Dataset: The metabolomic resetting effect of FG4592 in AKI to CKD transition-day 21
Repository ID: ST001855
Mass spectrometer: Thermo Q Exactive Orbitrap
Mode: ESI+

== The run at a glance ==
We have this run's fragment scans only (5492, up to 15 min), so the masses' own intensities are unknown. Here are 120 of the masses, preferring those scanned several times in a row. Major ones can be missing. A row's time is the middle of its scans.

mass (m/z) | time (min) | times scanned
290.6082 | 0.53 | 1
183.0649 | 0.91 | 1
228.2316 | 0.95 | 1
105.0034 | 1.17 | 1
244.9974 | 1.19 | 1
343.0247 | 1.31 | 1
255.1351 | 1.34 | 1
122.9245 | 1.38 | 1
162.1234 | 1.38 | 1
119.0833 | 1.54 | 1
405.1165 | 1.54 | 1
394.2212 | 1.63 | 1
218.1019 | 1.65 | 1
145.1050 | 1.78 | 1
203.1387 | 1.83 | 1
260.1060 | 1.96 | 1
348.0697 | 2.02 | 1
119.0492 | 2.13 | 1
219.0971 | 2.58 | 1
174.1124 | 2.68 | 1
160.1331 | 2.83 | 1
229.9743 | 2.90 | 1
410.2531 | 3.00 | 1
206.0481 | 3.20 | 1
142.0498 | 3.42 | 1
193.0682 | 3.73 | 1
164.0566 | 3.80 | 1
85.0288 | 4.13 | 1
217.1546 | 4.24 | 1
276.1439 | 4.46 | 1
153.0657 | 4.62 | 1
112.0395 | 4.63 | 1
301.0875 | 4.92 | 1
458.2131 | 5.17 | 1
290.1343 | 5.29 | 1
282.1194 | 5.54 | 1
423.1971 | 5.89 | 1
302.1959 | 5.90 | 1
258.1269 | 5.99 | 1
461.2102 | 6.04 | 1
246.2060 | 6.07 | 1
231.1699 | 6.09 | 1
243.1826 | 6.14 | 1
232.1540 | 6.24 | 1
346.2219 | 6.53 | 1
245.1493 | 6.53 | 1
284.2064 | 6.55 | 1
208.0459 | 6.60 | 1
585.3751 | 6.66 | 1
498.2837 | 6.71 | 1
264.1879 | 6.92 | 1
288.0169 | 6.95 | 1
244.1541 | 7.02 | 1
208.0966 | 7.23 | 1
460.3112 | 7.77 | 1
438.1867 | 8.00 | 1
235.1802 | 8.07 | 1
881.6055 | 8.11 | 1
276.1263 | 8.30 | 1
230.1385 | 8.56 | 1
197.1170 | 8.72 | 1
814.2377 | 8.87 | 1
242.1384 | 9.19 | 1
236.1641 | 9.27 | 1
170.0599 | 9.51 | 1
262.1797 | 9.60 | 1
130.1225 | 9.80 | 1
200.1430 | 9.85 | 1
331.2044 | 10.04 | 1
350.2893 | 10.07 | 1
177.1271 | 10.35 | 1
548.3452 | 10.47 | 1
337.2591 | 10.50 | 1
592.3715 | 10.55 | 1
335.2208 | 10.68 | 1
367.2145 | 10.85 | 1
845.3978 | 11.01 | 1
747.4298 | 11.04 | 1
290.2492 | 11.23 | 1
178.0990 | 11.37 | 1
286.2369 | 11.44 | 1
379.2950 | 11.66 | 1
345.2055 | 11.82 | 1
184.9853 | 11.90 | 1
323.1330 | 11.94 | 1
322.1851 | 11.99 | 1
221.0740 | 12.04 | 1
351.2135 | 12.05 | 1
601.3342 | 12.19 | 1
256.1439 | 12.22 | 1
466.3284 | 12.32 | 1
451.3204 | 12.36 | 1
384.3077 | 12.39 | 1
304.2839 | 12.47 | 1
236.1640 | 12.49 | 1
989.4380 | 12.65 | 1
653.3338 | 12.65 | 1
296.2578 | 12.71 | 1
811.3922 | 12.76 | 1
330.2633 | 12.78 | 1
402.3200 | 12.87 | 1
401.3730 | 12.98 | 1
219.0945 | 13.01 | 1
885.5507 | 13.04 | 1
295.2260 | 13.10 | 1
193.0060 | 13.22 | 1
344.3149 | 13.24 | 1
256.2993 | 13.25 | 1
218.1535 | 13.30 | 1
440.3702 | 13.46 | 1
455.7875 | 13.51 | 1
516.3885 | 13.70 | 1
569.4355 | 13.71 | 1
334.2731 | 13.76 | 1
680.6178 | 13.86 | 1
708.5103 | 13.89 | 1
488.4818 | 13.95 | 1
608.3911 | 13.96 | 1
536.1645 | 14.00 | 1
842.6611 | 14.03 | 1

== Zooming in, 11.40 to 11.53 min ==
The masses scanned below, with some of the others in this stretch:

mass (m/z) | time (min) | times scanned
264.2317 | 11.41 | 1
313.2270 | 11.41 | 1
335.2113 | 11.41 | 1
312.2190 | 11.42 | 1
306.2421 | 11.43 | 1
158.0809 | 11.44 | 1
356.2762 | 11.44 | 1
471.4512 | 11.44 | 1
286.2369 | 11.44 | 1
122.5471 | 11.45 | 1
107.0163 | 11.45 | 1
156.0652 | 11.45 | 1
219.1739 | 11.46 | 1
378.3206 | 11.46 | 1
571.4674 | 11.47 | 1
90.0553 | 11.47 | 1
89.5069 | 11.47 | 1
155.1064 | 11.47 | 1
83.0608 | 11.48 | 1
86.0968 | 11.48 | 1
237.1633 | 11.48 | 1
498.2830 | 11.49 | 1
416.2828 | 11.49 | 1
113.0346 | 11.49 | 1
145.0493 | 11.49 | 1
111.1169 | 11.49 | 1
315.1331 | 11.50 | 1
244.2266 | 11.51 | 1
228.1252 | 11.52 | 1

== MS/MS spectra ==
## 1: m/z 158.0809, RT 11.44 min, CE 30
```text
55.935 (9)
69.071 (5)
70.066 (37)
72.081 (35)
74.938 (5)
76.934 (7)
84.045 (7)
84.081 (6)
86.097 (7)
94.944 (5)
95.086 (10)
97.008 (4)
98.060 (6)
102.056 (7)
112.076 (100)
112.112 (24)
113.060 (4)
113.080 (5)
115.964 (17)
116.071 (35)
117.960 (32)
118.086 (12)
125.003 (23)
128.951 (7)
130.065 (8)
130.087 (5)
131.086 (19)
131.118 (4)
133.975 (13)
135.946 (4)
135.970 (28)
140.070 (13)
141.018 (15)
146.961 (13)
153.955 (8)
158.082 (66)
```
The ion is C7H12NO3+. Estimated probability 1.00. Class: Carboxylic acids and derivatives.
Chance of each structure for C7H11NO3 [M+H]+:
- N-acetylproline, CC(=O)N1CCCC1C(=O)O (26%)
- something else (74%)
Fragment ions:
- 69.071: C5H9+ (C2H3NO3 lost)
- 70.066: C4H8N+ (C3H4O3 lost)
- 72.081: C4H10N+ (C3H2O3 lost)
- 84.045: C4H6NO+ (C3H6O2 lost)
- 84.081: C5H10N+ (C2H2O3 lost)
- 86.097: C5H12N+ (C2O3 lost)
- 98.060: C5H8NO+ (C2H4O2 lost)
- 102.056: C4H8NO2+ (C3H4O lost)
- 112.076: C6H10NO+ (CH2O2 lost)
- 116.071: C5H10NO2+ (C2H2O lost)
- 130.087: C6H12NO2+ (CO lost)
- 140.070: C7H10NO2+ (H2O lost)
- 158.082: precursor

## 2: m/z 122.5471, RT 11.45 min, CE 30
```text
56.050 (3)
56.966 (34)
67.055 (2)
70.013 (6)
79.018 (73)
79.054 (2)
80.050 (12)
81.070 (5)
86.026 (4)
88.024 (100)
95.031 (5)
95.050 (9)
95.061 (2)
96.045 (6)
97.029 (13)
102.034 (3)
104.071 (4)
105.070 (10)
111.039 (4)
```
No annotation. The spectrum may be mixed.

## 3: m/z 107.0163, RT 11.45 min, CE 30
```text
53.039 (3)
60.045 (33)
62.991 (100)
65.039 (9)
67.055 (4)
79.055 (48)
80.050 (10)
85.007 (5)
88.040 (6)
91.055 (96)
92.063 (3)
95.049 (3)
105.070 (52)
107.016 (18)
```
No annotation. The spectrum may be mixed.

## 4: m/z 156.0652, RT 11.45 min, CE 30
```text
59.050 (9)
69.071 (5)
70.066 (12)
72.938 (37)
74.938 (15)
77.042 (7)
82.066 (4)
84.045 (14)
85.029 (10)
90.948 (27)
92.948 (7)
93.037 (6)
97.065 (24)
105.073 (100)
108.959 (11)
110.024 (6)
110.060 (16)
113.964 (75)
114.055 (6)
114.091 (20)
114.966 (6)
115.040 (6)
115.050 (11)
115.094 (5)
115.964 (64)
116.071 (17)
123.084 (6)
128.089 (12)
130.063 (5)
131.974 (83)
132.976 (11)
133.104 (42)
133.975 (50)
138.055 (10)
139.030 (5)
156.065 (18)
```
Tentative composition C7H10NO3+. This spectrum alone may not be enough to confirm it. Much of the strong signal is not assigned to this ion. The spectrum may be mixed.

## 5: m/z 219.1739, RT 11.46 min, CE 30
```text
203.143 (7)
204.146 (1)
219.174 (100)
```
The ion is C15H23O+. A better scan would help confirm this. Estimated probability 0.95.
Fragment ions:
- 203.143: C14H19O+ (CH4 lost)
- 219.174: precursor

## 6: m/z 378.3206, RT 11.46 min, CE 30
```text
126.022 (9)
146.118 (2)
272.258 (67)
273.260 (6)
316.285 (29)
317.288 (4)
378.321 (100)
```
Likely CCCCCCCCCCN(CCOCCO)CCOCCOCCO or a close isomer (C20H43NO5, [M+H]+). Estimated probability 0.71. Class: Organonitrogen compounds.
Fragment ions:
- 272.258: C16H34NO2+
- 316.285: C18H38NO3+ (C2H6O2 lost)
- 378.321: precursor

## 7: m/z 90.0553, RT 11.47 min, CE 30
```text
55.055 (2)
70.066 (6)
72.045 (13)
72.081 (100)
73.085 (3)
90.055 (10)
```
The ion is C3H8NO2+. Much of the strong signal is not assigned to this ion.

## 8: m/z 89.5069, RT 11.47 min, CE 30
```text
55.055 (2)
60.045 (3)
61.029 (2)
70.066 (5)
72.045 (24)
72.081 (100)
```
Unassigned. The spectrum may be mixed.

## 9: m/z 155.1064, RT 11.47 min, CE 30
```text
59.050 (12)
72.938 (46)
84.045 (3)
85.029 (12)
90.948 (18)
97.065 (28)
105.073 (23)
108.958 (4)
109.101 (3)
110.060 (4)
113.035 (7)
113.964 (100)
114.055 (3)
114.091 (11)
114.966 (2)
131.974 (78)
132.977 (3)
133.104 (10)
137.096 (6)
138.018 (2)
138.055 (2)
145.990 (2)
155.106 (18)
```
Ion C9H15O2+, likely [M+H]+ of C9H14O2; structure open. Much of the strong signal is not assigned to this ion. The spectrum may be mixed.

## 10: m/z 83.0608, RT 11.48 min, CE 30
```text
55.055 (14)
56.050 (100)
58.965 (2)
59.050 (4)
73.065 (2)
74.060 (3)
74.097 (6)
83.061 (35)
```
Losses from the precursor: HCN to 56.050.

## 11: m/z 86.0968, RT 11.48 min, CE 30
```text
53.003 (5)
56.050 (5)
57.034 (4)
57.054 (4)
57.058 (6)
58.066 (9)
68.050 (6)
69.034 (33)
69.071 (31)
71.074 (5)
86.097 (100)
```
Losses from the precursor: NH3 to 69.071, C2H4 to 58.066. Small ions: 69.071 C5H9+.

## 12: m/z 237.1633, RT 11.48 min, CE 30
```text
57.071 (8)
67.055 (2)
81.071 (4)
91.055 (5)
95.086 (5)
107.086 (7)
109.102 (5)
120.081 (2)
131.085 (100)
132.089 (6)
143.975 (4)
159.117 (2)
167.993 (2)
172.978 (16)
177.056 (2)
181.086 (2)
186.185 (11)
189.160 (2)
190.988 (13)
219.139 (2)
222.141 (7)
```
The ion is C18H21+. A better scan would help confirm this. Estimated probability 0.97.
Chance of each structure:
- 1,1-bis(3,5-dimethylphenyl)ethanol, Cc1cc(C)cc(C(C)(O)c2cc(C)cc(C)c2)c1 as [M+H-H2O]+ (7%)
- 4-[1-(3,4-dimethylphenyl)ethenyl]-1,2-dimethylbenzene, C=C(c1ccc(C)c(C)c1)c1ccc(C)c(C)c1 as [M+H]+ (4%)
- 1-[1-(3,5-dimethylphenyl)ethenyl]-3,5-dimethylbenzene, C=C(c1cc(C)cc(C)c1)c1cc(C)cc(C)c1 as [M+H]+ (4%)
- 1,1-bis(2,5-dimethylphenyl)ethanol, Cc1ccc(C)c(C(C)(O)c2cc(C)ccc2C)c1 as [M+H-H2O]+ (3%)
- something else (82%)
Fragment ions:
- 57.071: C4H9+
- 81.071: C6H9+
- 91.055: C7H7+
- 95.086: C7H11+
- 107.086: C8H11+
- 109.102: C8H13+
- 131.085: C10H11+

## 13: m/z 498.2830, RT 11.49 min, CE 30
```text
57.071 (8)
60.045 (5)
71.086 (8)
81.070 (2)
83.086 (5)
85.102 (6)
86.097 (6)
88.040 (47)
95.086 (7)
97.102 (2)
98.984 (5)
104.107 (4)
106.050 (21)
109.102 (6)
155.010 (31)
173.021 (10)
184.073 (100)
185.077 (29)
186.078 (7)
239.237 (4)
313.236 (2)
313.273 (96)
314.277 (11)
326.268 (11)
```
A weak lead: LPS 16:0, C22H44NO9P, [M+H]+. Estimated probability 0.56.
Fragment ions:
- 57.071: C4H9+
- 60.045: C2H6NO+
- 71.086: C5H11+
- 83.086: C6H11+
- 85.102: C6H13+
- 86.097: C5H12N+
- 88.040: C3H6NO2+
- 95.086: C7H11+
- 98.984: H4O4P+
- 104.107: C5H14NO+
- 106.050: C3H8NO3+
- 109.102: C8H13+
- 155.010: C3H8O5P+
- 173.021: C3H10O6P+
- 184.073: C5H15NO4P+
- 239.237: C16H31O+
- 313.273: C19H37O3+

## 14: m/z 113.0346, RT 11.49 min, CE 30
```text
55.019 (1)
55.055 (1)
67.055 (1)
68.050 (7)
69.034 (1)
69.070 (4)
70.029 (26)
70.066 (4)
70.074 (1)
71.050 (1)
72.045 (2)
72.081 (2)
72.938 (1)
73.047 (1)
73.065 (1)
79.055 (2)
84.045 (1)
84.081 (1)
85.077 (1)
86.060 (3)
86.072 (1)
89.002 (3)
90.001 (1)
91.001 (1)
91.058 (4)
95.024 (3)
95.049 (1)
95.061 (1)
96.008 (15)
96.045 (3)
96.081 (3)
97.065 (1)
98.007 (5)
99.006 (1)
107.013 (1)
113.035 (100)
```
Tentatively Uracil, O=c1cc[nH]c(=O)[nH]1 (C4H4N2O2, [M+H]+). Estimated probability 0.56.
Chance of each structure for C4H4N2O2 [M+H]+:
- Uracil, O=c1cc[nH]c(=O)[nH]1 (56%)
- something else (44%)
Fragment ions:
- 70.029: C3H4NO+ (HNCO lost)
- 95.024: C4H3N2O+ (H2O lost)
- 96.008: C4H2NO2+ (NH3 lost)
- 113.035: precursor

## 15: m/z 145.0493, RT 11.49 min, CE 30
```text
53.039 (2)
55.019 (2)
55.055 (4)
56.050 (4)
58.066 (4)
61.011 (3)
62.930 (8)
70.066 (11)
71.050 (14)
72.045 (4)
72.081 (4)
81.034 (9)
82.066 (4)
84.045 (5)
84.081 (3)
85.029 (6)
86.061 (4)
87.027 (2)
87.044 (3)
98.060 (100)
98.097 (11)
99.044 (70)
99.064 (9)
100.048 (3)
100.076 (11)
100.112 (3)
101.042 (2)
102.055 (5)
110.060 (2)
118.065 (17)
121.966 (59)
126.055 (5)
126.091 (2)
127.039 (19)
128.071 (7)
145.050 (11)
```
Losses from the precursor: CH2O2 to 99.044. Small ions: 127.039 C6H7O3+, 99.044 C5H7O2+, 85.029 C4H5O2+, 81.034 C5H5O+, 71.050 C4H7O+. The spectrum may be mixed.

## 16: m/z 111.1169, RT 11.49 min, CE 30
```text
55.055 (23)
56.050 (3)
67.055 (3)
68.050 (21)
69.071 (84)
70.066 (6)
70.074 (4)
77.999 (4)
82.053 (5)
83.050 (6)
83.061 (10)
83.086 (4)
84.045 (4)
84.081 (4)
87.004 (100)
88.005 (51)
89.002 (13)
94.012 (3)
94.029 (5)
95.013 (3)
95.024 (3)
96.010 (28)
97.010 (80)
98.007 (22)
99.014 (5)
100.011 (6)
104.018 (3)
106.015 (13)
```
Tentative composition C8H15+. Much of the strong signal is not assigned to this ion. The spectrum may be mixed.

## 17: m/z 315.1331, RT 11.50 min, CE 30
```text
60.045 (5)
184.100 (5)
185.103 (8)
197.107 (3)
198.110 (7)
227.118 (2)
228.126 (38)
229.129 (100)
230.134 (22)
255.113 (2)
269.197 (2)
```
The ion is C17H19N2O4+. A better scan would help confirm this.

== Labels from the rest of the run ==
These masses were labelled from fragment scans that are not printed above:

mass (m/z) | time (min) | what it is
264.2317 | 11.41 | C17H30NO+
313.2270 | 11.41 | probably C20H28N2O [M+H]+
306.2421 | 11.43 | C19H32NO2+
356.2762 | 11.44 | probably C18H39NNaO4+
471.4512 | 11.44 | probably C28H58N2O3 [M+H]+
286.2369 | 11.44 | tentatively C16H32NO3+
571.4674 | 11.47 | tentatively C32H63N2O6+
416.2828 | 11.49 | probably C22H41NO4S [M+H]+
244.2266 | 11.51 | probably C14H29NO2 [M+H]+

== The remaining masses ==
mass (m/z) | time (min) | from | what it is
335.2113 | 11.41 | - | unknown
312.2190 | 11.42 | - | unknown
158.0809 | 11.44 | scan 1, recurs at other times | C7H12NO3+ (perhaps background, or a peak's tail)
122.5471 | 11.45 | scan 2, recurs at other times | unknown (perhaps background, or a peak's tail)
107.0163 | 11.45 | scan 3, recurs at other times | unknown (perhaps background, or a peak's tail)
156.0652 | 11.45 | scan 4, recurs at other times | tentatively C7H10NO3+ (the spectrum may be mixed) (perhaps background, or a peak's tail)
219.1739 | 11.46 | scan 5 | probably C15H23O+
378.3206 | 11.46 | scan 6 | likely CCCCCCCCCCN(CCOCCO)CCOCCOCCO or an isomer, C20H43NO5 [M+H]+, usually a lab contaminant
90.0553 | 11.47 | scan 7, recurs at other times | probably C3H8NO2+ (the spectrum may be mixed) (perhaps background, or a peak's tail)
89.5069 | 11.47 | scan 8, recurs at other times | unknown (perhaps background, or a peak's tail)
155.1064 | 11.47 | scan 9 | probably C9H14O2 [M+H]+ (the spectrum may be mixed)
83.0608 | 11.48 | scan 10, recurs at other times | unknown (perhaps background, or a peak's tail)
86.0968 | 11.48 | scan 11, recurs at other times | unknown (perhaps background, or a peak's tail)
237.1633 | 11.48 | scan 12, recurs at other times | probably C18H21+ (perhaps background, or a peak's tail)
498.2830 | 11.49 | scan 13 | tentatively LPS 16:0, C22H44NO9P [M+H]+
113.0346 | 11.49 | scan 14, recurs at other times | tentatively Uracil, C4H4N2O2 [M+H]+ (perhaps background, or a peak's tail)
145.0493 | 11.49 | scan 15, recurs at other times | unknown (perhaps background, or a peak's tail)
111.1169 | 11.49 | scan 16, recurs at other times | tentatively C8H15+ (the spectrum may be mixed) (perhaps background, or a peak's tail)
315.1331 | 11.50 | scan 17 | probably C17H19N2O4+
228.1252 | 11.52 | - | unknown